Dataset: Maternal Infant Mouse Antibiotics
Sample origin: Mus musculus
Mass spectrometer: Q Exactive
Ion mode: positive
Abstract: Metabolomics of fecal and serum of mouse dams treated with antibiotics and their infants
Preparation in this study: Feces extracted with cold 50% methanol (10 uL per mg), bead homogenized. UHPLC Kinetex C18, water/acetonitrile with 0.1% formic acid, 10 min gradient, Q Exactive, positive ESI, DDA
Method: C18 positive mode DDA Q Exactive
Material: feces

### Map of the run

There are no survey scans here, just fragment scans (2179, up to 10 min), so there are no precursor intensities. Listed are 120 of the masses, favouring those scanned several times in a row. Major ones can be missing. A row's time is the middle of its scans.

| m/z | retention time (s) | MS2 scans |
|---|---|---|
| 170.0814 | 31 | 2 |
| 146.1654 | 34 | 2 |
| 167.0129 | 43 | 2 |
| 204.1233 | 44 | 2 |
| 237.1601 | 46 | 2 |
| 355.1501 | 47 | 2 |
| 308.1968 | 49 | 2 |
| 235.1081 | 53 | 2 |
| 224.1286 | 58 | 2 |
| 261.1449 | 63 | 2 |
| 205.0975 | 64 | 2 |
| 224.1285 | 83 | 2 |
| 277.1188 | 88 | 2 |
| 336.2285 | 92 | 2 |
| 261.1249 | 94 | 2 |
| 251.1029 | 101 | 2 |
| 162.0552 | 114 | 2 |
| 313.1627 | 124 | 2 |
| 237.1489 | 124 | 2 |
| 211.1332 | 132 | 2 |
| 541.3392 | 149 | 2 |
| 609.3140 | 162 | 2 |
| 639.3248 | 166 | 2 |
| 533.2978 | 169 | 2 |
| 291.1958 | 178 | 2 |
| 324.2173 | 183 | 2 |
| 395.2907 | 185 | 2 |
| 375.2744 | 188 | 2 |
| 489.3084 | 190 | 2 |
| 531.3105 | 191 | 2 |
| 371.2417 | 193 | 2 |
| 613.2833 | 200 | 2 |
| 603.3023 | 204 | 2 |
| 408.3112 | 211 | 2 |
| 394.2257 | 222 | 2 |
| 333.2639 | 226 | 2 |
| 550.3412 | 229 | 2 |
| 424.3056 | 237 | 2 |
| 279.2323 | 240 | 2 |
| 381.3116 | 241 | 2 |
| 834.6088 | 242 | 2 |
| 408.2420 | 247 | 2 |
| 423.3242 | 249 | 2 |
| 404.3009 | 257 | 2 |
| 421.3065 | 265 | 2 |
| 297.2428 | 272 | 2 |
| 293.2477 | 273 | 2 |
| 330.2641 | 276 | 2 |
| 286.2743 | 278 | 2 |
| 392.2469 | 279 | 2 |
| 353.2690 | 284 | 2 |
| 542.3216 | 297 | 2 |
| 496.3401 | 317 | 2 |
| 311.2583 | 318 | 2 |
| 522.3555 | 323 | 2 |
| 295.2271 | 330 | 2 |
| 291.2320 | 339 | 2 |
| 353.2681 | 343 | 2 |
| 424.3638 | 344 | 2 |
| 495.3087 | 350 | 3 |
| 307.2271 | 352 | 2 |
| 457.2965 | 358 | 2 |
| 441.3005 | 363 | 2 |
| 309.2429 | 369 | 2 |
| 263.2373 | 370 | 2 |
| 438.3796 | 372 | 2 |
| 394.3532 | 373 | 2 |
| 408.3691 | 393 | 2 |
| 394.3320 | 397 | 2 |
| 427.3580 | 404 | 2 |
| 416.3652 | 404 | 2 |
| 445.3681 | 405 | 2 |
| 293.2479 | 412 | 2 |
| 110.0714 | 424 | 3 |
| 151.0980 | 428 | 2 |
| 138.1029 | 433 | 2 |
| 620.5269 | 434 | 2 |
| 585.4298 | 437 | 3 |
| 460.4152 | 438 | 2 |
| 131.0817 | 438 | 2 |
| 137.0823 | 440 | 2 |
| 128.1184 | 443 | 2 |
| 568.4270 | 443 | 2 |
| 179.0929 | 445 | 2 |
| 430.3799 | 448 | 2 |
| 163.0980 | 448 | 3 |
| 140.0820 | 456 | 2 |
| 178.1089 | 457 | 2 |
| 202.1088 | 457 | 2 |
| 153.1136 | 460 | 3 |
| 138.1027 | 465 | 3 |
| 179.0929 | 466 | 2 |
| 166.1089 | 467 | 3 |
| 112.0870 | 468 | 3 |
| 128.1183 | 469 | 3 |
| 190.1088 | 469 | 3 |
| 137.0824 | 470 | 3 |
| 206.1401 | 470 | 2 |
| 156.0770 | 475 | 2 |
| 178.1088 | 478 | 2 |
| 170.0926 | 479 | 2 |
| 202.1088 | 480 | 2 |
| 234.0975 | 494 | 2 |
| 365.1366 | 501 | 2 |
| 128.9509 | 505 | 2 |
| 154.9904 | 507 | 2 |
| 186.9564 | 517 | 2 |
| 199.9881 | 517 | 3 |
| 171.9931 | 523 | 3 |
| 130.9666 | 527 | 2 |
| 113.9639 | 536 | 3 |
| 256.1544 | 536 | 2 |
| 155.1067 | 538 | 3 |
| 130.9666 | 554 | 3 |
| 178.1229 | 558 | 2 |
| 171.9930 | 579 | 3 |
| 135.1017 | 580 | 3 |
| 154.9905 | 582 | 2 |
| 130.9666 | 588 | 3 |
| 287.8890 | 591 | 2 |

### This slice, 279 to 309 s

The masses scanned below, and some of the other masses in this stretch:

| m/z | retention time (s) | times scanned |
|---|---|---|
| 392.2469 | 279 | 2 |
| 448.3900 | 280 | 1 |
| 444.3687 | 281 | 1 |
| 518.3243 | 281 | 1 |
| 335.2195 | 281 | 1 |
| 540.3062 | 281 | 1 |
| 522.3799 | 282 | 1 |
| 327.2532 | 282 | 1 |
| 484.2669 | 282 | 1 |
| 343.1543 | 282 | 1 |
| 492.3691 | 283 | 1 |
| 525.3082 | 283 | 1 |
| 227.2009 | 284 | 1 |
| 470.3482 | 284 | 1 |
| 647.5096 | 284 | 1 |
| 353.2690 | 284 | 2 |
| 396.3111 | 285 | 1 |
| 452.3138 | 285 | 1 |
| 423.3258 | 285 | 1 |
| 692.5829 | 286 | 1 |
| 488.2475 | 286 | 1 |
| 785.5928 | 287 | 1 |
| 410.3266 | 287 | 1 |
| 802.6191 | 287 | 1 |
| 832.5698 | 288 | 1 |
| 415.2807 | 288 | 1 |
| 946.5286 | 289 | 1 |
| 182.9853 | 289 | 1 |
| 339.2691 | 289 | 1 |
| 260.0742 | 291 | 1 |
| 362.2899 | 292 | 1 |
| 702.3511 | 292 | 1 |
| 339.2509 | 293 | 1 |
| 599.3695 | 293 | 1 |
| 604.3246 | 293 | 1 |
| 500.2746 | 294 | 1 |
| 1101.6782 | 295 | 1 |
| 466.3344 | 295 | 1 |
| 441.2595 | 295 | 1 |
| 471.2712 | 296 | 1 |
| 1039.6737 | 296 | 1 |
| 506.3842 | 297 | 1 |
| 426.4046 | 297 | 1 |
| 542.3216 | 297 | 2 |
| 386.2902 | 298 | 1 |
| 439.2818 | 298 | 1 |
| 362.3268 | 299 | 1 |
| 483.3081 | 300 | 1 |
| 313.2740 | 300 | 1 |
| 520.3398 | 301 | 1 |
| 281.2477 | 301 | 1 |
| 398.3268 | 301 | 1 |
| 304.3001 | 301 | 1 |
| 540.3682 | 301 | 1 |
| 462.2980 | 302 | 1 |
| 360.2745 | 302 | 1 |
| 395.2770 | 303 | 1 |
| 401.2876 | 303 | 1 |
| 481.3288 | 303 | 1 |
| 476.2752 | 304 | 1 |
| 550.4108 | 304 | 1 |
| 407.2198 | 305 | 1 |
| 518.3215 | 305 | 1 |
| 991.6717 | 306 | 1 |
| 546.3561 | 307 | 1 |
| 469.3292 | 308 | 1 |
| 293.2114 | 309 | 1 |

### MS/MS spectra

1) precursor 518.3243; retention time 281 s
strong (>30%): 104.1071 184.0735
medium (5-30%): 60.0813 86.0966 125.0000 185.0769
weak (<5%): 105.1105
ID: lysophosphatidylcholine; LPC 18:3; C26H48NO7P; [M+H]+.
Annotated peaks: 184.0735 = C5H15NO4P+; 125.0000 = C2H6O4P+; 104.1071 = C5H14NO+; 86.0966 = C5H12N+; 60.0813 = C3H10N+

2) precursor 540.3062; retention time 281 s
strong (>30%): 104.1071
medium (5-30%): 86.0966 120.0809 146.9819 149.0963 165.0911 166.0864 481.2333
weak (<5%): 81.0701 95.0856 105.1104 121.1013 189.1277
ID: Comes out with scan 1, and together they fit one molecule, C26H48NO7P, as [M+H]+ there and [M+Na]+ here. A weak lead: LPC 18:3, C26H48NO7P, [M+Na]+. (p = 0.51).
Annotated peaks: 481.2333 = C23H39NaO7P+ loss of C3H9N; 189.1277 = C13H17O+; 166.0864 = C9H12NO2+; 165.0911 = C10H13O2+; 149.0963 = C10H13O+; 146.9819 = C2H5NaO4P+; 120.0809 = C8H10N+; 104.1071 = C5H14NO+; 95.0856 = C7H11+; 86.0966 = C5H12N+; 81.0701 = C6H9+

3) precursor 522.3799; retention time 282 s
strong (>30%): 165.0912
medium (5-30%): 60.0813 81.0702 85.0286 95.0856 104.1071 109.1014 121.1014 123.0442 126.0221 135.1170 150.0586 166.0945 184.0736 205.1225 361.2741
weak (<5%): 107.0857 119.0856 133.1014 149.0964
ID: Best ion formula, uncertain: C30H52NO6+. A better scan would help confirm this. (p = 0.81).
Annotated peaks: 361.2741 = C23H37O3+; 205.1225 = C13H17O2+; 165.0912 = C10H13O2+; 149.0964 = C10H13O+; 135.1170 = C10H15+; 133.1014 = C10H13+; 123.0442 = C7H7O2+; 119.0856 = C9H11+; 109.1014 = C8H13+; 107.0857 = C8H11+; 104.1071 = C5H14NO+; 95.0856 = C7H11+; 85.0286 = C4H5O2+; 81.0702 = C6H9+; 60.0813 = C3H10N+

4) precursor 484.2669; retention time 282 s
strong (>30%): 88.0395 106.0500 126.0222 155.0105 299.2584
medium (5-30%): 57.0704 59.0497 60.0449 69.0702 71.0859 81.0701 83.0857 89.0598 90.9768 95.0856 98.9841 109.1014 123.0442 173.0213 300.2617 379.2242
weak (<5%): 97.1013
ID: A weak lead: LPS 15:0, C21H42NO9P, [M+H]+. (p = 0.58).
Annotated peaks: 379.2242 = C18H36O6P+; 299.2584 = C18H35O3+; 173.0213 = C3H10O6P+; 155.0105 = C3H8O5P+; 123.0442 = C7H7O2+; 109.1014 = C8H13+; 106.0500 = C3H8NO3+; 98.9841 = H4O4P+; 97.1013 = C7H13+; 95.0856 = C7H11+; 89.0598 = C4H9O2+; 88.0395 = C3H6NO2+; 83.0857 = C6H11+; 81.0701 = C6H9+; 71.0859 = C5H11+; 69.0702 = C5H9+; 60.0449 = C2H6NO+; 59.0497 = C3H7O+; 57.0704 = C4H9+

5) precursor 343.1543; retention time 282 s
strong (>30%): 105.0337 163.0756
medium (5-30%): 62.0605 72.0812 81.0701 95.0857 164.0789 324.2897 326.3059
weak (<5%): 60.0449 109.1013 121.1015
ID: Tentatively Di(propylene glycol) dibenzoate, CC(COCC(C)OC(=O)c1ccccc1)OC(=O)c1ccccc1 (C20H22O5, [M+H]+). (p = 0.56).
Annotated peaks: 163.0756 = C10H11O2+; 109.1013 = C8H13+; 105.0337 = C7H5O+; 95.0857 = C7H11+; 81.0701 = C6H9+
Ranked candidates for C20H22O5 [M+H]+: Di(propylene glycol) dibenzoate, CC(COCC(C)OC(=O)c1ccccc1)OC(=O)c1ccccc1: 56%; 2-(2-benzoyloxypropoxy)propyl benzoate, CC(COC(=O)c1ccccc1)OCC(C)OC(=O)c1ccccc1: 11%; 3-(3-benzoyloxypropoxy)propyl benzoate, O=C(OCCCOCCCOC(=O)c1ccccc1)c1ccccc1: 10%; 2-(1-benzoyloxypropan-2-yloxy)propyl benzoate, CC(COC(=O)c1ccccc1)OC(C)COC(=O)c1ccccc1: 9%; none of these: 14%

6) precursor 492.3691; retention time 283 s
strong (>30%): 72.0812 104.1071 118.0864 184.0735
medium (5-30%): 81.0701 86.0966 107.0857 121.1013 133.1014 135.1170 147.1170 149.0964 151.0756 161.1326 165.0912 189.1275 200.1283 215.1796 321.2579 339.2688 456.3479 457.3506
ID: Precursor loses 2 H2O to 456.3479. By mass alone: 161.1326 C12H17+, 149.0964 C10H13O+, 147.1170 C11H15+, 135.1170 C10H15+, 133.1014 C10H13+, 118.0864 C5H12NO2+, 107.0857 C8H11+, 104.1071 C5H14NO+, 86.0966 C5H12N+, 81.0701 C6H9+, 72.0812 C4H10N+. Commonly read as 104.1071 (choline), though other structures fit.

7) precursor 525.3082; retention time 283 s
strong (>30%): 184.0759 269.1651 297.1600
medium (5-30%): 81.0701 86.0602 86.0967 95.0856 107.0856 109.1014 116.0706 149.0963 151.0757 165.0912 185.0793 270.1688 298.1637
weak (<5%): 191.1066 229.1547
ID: By mass alone: 151.0757 C9H11O2+, 149.0963 C10H13O+, 116.0706 C5H10NO2+, 109.1014 C8H13+, 107.0856 C8H11+, 95.0856 C7H11+, 86.0967 C5H12N+, 86.0602 C4H8NO+, 81.0701 C6H9+. Candidate ion formulas, none certain: C29H41N4O5+, score 0.12.

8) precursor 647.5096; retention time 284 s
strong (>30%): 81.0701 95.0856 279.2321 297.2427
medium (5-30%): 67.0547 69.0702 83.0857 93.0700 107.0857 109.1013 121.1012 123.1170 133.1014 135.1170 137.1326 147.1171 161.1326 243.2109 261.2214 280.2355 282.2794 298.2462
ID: Best ion formula, uncertain: C36H71O9+. This ion alone may not settle the call. (p = 0.55).
Annotated peaks: 297.2427 = C18H33O3+; 279.2321 = C18H31O2+; 261.2214 = C18H29O+; 243.2109 = C18H27+; 161.1326 = C12H17+; 147.1171 = C11H15+; 137.1326 = C10H17+; 135.1170 = C10H15+; 133.1014 = C10H13+; 123.1170 = C9H15+; 109.1013 = C8H13+; 107.0857 = C8H11+; 95.0856 = C7H11+; 93.0700 = C7H9+; 83.0857 = C6H11+; 81.0701 = C6H9+; 69.0702 = C5H9+; 67.0547 = C5H7+

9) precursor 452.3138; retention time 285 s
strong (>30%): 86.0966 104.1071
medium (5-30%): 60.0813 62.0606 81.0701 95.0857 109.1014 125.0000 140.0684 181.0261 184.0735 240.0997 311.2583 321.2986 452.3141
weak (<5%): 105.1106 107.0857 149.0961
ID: Likely formula C22H46NO6P ([M+H]+, ion C22H47NO6P+). (p = 0.95).
Annotated peaks: 452.3141 = C22H47NO6P+ precursor; 311.2583 = C19H35O3+; 240.0997 = C8H19NO5P+; 184.0735 = C5H15NO4P+; 181.0261 = C5H10O5P+; 149.0961 = C10H13O+; 125.0000 = C2H6O4P+; 109.1014 = C8H13+; 107.0857 = C8H11+; 104.1071 = C5H14NO+; 95.0857 = C7H11+; 86.0966 = C5H12N+; 81.0701 = C6H9+; 62.0606 = C2H8NO+; 60.0813 = C3H10N+

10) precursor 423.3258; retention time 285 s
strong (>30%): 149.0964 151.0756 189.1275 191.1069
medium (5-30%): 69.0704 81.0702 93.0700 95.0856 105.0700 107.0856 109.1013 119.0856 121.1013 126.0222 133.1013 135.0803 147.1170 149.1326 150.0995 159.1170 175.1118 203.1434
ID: Ion formula C29H43O2+; adduct and structure open. A better scan would help confirm this. (p = 0.94).
Annotated peaks: 203.1434 = C14H19O+; 191.1069 = C12H15O2+; 189.1275 = C13H17O+; 175.1118 = C12H15O+; 159.1170 = C12H15+; 151.0756 = C9H11O2+; 149.1326 = C11H17+; 149.0964 = C10H13O+; 147.1170 = C11H15+; 135.0803 = C9H11O+; 133.1013 = C10H13+; 119.0856 = C9H11+; 109.1013 = C8H13+; 107.0856 = C8H11+; 105.0700 = C8H9+; 95.0856 = C7H11+; 93.0700 = C7H9+; 81.0702 = C6H9+; 69.0704 = C5H9+

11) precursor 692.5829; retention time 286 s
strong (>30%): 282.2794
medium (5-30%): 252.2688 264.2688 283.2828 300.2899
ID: Best ion formula, uncertain: C42H78NO6+. A better scan would help confirm this. (p = 0.75).
Annotated peaks: 300.2899 = C18H38NO2+; 282.2794 = C18H36NO+; 264.2688 = C18H34N+; 252.2688 = C17H34N+

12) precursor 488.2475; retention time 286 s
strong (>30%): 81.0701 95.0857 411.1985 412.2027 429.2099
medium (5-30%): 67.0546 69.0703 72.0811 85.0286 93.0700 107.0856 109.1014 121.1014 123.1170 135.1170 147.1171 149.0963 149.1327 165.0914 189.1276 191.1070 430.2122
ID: By mass alone: 165.0914 C10H13O2+, 149.1327 C11H17+, 149.0963 C10H13O+, 147.1171 C11H15+, 135.1170 C10H15+, 123.1170 C9H15+, 109.1014 C8H13+, 107.0856 C8H11+, 95.0857 C7H11+, 93.0700 C7H9+, 85.0286 C4H5O2+, 81.0701 C6H9+, 72.0811 C4H10N+, 69.0703 C5H9+, 67.0546 C5H7+. Candidate ion formulas, none certain: C27H38NO5S+, score 0.47; C21H39NNaO10+, score 0.16.

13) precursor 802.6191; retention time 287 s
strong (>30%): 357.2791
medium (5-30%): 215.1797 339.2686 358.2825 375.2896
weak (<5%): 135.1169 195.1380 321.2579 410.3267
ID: [2M+NH4]+ of C24H40O4; a weak lead is ChenoDeoxyCholic acid, CC(CCC(=O)O)C1CCC2C3C(O)CC4CC(O)CCC4(C)C3CCC12C or something close to it. (p = 0.64). Likely class: Steroids and steroid derivatives. This ion alone may not settle the call.
Annotated peaks: 410.3267 = C24H44NO4+; 375.2896 = C24H39O3+; 357.2791 = C24H37O2+; 339.2686 = C24H35O+; 321.2579 = C24H33+; 215.1797 = C16H23+; 195.1380 = C12H19O2+; 135.1169 = C10H15+

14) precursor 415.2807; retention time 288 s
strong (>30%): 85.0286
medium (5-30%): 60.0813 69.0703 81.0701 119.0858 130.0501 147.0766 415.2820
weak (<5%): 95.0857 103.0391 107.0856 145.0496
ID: Candidate ion formulas, none certain: C21H39N2O6+, score 0.74. If right, neutral C21H38N2O6, [M+H]+. Under C21H39N2O6+: assigned product ions: 147.0766 C5H11N2O3+, 145.0496 C6H9O4+, 130.0501 C5H8NO3+, 119.0858 C9H11+, 107.0856 C8H11+, 103.0391 C4H7O3+, 95.0857 C7H11+, 85.0286 C4H5O2+, 81.0701 C6H9+, 69.0703 C5H9+, 60.0813 C3H10N+.

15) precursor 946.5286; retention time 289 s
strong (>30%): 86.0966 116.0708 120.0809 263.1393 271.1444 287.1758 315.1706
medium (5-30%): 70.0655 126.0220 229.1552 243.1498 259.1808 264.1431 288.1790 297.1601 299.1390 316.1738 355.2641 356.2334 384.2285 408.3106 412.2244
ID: By mass alone: 120.0809 C8H10N+, 116.0708 C5H10NO2+, 86.0966 C5H12N+, 70.0655 C4H8N+. Commonly read as 120.0809 (phenylalanine immonium), 86.0966 (leucine or isoleucine immonium), 70.0655 (proline immonium), though other structures fit.

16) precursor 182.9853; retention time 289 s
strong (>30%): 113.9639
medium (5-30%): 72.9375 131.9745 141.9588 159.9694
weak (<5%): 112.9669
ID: Likely inorganic or metal-containing ion. (p = 0.80)

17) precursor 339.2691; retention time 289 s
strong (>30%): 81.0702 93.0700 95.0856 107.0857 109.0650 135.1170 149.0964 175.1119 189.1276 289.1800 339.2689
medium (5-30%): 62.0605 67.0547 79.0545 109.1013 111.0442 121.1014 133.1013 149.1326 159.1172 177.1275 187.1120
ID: Best ion formula, uncertain: C24H35O+. Possibly formed in the source. (p = 0.82).
Annotated peaks: 339.2689 = C24H35O+ precursor; 189.1276 = C13H17O+; 187.1120 = C13H15O+; 177.1275 = C12H17O+; 175.1119 = C12H15O+; 159.1172 = C12H15+; 149.1326 = C11H17+; 149.0964 = C10H13O+; 135.1170 = C10H15+; 133.1013 = C10H13+; 109.1013 = C8H13+; 109.0650 = C7H9O+; 107.0857 = C8H11+; 95.0856 = C7H11+; 93.0700 = C7H9+; 81.0702 = C6H9+; 79.0545 = C6H7+; 67.0547 = C5H7+

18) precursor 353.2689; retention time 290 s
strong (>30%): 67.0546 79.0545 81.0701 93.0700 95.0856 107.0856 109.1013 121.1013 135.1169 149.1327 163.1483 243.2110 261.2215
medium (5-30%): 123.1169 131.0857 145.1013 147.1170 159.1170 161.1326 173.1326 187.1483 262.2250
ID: A weak lead: MG 18:3, C21H36O4, [M+H]+. (p = 0.57).
Annotated peaks: 261.2215 = C18H29O+ loss of C3H8O3; 243.2110 = C18H27+; 187.1483 = C14H19+; 173.1326 = C13H17+; 163.1483 = C12H19+; 161.1326 = C12H17+; 159.1170 = C12H15+; 149.1327 = C11H17+; 147.1170 = C11H15+; 145.1013 = C11H13+; 135.1169 = C10H15+; 131.0857 = C10H11+; 123.1169 = C9H15+; 109.1013 = C8H13+; 107.0856 = C8H11+; 95.0856 = C7H11+; 93.0700 = C7H9+; 81.0701 = C6H9+; 79.0545 = C6H7+; 67.0546 = C5H7+

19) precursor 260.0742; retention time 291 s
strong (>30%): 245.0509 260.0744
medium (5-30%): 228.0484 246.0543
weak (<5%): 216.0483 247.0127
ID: Best ion formula, uncertain: C14H14NO2S+. (p = 0.53).
Annotated peaks: 260.0744 = C14H14NO2S+ precursor; 245.0509 = C13H11NO2S+•; 228.0484 = C13H10NOS+ loss of CH4O; 216.0483 = C12H10NOS+ loss of C2H4O

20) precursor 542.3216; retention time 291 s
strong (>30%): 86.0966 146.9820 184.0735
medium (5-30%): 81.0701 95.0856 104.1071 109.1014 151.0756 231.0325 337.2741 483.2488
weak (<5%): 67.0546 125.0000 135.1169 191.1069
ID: Best ion formula, uncertain: C26H50NNaO7P+. (p = 0.84).
Annotated peaks: 483.2488 = C23H41NaO7P+ loss of C3H9N; 337.2741 = C21H37O3+; 191.1069 = C12H15O2+; 151.0756 = C9H11O2+; 146.9820 = C2H5NaO4P+; 135.1169 = C10H15+; 109.1014 = C8H13+; 104.1071 = C5H14NO+; 95.0856 = C7H11+; 86.0966 = C5H12N+; 81.0701 = C6H9+; 67.0546 = C5H7+

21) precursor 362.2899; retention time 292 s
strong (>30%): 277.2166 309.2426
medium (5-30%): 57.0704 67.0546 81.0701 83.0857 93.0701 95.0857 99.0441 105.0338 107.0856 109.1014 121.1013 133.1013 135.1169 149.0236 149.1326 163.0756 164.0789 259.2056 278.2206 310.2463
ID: A weak lead: FA 18:1;O3 methyl ester, C19H36O5, [M+NH4]+. (p = 0.65).
Annotated peaks: 309.2426 = C19H33O3+ loss of 2 H2O + NH3; 277.2166 = C18H29O2+; 259.2056 = C18H27O+; 163.0756 = C10H11O2+; 149.1326 = C11H17+; 135.1169 = C10H15+; 133.1013 = C10H13+; 109.1014 = C8H13+; 107.0856 = C8H11+; 105.0338 = C7H5O+; 99.0441 = C5H7O2+; 95.0857 = C7H11+; 93.0701 = C7H9+; 83.0857 = C6H11+; 81.0701 = C6H9+; 67.0546 = C5H7+; 57.0704 = C4H9+

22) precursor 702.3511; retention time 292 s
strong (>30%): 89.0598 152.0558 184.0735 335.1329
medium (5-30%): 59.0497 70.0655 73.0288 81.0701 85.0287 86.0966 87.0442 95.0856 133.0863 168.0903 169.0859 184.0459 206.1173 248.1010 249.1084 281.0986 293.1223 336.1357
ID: By mass alone: 133.0863 C6H13O3+, 95.0856 C7H11+, 89.0598 C4H9O2+, 87.0442 C4H7O2+, 86.0966 C5H12N+, 85.0287 C4H5O2+, 81.0701 C6H9+, 73.0288 C3H5O2+, 70.0655 C4H8N+, 59.0497 C3H7O+. Commonly read as 89.0598 (polyethylene glycol unit), though other structures fit.

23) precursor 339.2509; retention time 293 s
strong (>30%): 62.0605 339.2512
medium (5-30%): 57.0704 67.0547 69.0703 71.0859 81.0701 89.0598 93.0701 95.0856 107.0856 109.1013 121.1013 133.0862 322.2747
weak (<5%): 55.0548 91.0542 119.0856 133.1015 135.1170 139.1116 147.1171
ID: Ion formula C18H36NaO4+; adduct and structure open. (p = 0.91).
Annotated peaks: 339.2512 = C18H36NaO4+ precursor; 147.1171 = C11H15+; 139.1116 = C9H15O+; 135.1170 = C10H15+; 133.1015 = C10H13+; 119.0856 = C9H11+; 109.1013 = C8H13+; 107.0856 = C8H11+; 95.0856 = C7H11+; 93.0701 = C7H9+; 91.0542 = C7H7+; 81.0701 = C6H9+; 71.0859 = C5H11+; 69.0703 = C5H9+; 67.0547 = C5H7+; 57.0704 = C4H9+; 55.0548 = C4H7+

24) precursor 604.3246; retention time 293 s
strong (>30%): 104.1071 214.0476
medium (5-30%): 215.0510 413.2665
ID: Likely formula C34H47NO7 ([M+Na]+, ion C34H47NNaO7+). (p = 0.80).
Annotated peaks: 413.2665 = C24H38NaO4+; 214.0476 = C10H9NNaO3+; 104.1071 = C5H14NO+
Ranked candidates for C34H47NO7 [M+Na]+: CC(CCC(=O)O)C1CCC2C3C(O)CC4CC(OC(=O)CC5C(=O)Nc6ccccc65)CCC4(C)C3CC(O)C12C (in silico): 17%; none of these: 83%

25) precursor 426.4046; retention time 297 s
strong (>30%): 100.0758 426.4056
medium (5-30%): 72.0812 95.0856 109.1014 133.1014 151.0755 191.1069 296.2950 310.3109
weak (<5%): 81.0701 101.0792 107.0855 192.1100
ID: By mass alone: 133.1014 C10H13+, 109.1014 C8H13+, 100.0758 C5H10NO+, 95.0856 C7H11+, 72.0812 C4H10N+. Candidate ion formulas, none certain: C25H52N3O2+, score 0.48.

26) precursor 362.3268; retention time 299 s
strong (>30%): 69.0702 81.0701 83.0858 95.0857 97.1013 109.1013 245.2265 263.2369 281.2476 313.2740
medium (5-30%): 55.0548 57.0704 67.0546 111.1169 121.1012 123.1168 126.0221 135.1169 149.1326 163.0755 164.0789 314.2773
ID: Likely formula C20H40O4 ([M+NH4]+, ion C20H44NO4+). (p = 0.99).
Annotated peaks: 313.2740 = C19H37O3+; 281.2476 = C18H33O2+; 263.2369 = C18H31O+; 245.2265 = C18H29+; 149.1326 = C11H17+; 135.1169 = C10H15+; 123.1168 = C9H15+; 111.1169 = C8H15+; 109.1013 = C8H13+; 97.1013 = C7H13+; 95.0857 = C7H11+; 83.0858 = C6H11+; 81.0701 = C6H9+; 69.0702 = C5H9+; 67.0546 = C5H7+; 57.0704 = C4H9+; 55.0548 = C4H7+
Ranked candidates for C20H40O4 [M+NH4]+: 9,10-dimethoxyoctadecanoic acid, CCCCCCCCC(OC)C(CCCCCCCC(=O)O)OC: 8%; 10,12-dimethoxyoctadecanoic acid, CCCCCCC(CC(CCCCCCCCC(=O)O)OC)OC: 5%; none of these: 87%

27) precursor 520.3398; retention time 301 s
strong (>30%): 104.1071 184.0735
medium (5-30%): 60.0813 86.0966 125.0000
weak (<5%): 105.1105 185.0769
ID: Fragments are those of a lysophosphatidylcholine. Mass fits LPC 18:2, C26H50NO7P, as [M+H]+.
Annotated peaks: 184.0735 = C5H15NO4P+; 125.0000 = C2H6O4P+; 104.1071 = C5H14NO+; 86.0966 = C5H12N+; 60.0813 = C3H10N+

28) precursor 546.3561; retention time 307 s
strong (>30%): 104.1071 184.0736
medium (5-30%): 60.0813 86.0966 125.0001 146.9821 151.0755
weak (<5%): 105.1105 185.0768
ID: Ion formula C28H53NO7P+; adduct and structure open. (p = 0.94). Likely class: Glycerophospholipids.
Annotated peaks: 184.0736 = C5H15NO4P+; 151.0755 = C9H11O2+; 125.0001 = C2H6O4P+; 104.1071 = C5H14NO+; 86.0966 = C5H12N+; 60.0813 = C3H10N+

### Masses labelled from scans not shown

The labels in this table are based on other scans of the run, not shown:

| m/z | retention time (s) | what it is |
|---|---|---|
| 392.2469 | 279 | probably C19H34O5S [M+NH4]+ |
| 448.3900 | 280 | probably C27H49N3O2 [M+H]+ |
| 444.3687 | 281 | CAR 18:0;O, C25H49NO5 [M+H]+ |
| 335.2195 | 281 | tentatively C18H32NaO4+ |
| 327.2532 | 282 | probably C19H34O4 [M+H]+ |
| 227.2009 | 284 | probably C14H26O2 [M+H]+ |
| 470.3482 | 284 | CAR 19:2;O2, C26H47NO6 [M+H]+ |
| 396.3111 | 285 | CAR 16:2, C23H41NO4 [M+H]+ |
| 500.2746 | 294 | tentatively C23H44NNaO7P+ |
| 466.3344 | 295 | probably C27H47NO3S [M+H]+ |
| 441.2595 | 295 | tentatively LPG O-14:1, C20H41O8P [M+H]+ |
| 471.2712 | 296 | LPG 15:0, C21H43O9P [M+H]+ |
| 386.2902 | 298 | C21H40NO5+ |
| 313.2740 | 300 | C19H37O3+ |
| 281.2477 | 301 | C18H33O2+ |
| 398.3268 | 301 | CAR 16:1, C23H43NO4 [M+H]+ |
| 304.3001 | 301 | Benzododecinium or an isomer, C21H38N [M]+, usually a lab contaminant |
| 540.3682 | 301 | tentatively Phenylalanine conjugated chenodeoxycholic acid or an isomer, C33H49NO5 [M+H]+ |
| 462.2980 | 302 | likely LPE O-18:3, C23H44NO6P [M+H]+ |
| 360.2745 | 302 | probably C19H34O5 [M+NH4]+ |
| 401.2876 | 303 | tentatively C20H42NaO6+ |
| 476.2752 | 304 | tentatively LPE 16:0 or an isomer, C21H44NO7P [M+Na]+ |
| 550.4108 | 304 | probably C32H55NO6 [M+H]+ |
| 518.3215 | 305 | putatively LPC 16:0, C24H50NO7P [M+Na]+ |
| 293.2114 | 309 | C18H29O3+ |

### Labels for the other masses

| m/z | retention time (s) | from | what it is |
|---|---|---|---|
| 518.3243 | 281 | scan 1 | LPC 18:3, C26H48NO7P [M+H]+ |
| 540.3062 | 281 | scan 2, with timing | probably [M+Na]+ of the molecule that gives 518.3243 (LPC 18:3) |
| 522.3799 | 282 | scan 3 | tentatively C30H52NO6+ |
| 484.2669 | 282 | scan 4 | tentatively LPS 15:0, C21H42NO9P [M+H]+ |
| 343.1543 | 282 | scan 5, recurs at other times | tentatively Di(propylene glycol) dibenzoate, C20H22O5 [M+H]+, usually a lab contaminant (perhaps background, or a peak's tail) |
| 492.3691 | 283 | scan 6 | unknown |
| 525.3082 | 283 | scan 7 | unknown |
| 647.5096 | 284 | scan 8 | tentatively C36H71O9+ |
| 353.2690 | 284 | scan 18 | tentatively MG 18:3, C21H36O4 [M+H]+ |
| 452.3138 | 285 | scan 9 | probably C22H46NO6P [M+H]+ |
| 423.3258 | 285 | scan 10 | probably C29H43O2+ |
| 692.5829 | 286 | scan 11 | tentatively C42H78NO6+ |
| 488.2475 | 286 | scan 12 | unknown |
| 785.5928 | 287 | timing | probably [2M+H]+ of the molecule that gives 802.6191 (tentatively ChenoDeoxyCholic acid or an isomer) |
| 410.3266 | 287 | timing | probably [M+NH4]+ of the molecule that gives 802.6191 (tentatively ChenoDeoxyCholic acid or an isomer) |
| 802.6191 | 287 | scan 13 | tentatively ChenoDeoxyCholic acid or an isomer, C24H40O4 [2M+NH4]+ |
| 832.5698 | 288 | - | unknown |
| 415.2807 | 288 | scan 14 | unknown |
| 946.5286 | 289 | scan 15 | unknown |
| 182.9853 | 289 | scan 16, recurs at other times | probably an inorganic or metal-containing ion (perhaps background, or a peak's tail) |
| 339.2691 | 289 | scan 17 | tentatively C24H35O+ |
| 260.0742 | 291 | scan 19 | tentatively C14H14NO2S+ |
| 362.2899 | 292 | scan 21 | tentatively FA 18:1;O3 methyl ester, C19H36O5 [M+NH4]+ |
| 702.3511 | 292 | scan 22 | unknown |
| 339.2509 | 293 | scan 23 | C18H36NaO4+ |
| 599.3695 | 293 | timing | probably [M+NH4]+ of the molecule that gives 604.3246 (C34H47NO7) |
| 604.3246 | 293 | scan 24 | probably C34H47NO7 [M+Na]+ |
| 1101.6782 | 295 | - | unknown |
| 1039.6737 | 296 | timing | probably [2M+H]+ of the molecule that gives 520.3398 (LPC 18:2) |
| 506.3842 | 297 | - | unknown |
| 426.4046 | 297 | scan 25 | unknown |
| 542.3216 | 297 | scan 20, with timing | probably [M+Na]+ of the molecule that gives 520.3398 (LPC 18:2) |
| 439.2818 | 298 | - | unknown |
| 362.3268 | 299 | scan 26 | probably C20H40O4 [M+NH4]+ |
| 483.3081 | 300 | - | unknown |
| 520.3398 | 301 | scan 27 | LPC 18:2, C26H50NO7P [M+H]+ |
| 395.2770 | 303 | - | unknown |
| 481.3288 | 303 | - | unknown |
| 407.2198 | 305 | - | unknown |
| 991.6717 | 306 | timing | probably [2M+H]+ of the molecule that gives 518.3215 (putatively LPC 16:0) |
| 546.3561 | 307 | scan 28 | C28H53NO7P+ |
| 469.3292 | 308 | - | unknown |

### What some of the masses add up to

- At 281 s, 2 masses probably come from one molecule, LPC 18:3 (C26H48NO7P): 518.3243 [M+H]+ and 540.3062 [M+Na]+.
- At 287 s, 3 masses probably come from one molecule, tentatively ChenoDeoxyCholic acid or an isomer (C24H40O4): 802.6191 [2M+NH4]+, 410.3266 [M+NH4]+ and 785.5928 [2M+H]+.
- At 293 s, 2 masses probably come from one molecule, C34H47NO7: 604.3246 [M+Na]+ and 599.3695 [M+NH4]+.
- At 301 s, 3 masses probably come from one molecule, LPC 18:2 (C26H50NO7P): 520.3398 [M+H]+, 542.3216 [M+Na]+ and 1039.6737 [2M+H]+.
- At 305 s, 2 masses probably come from one molecule, putatively LPC 16:0 (C24H50NO7P): 518.3215 [M+Na]+ and 991.6717 [2M+H]+.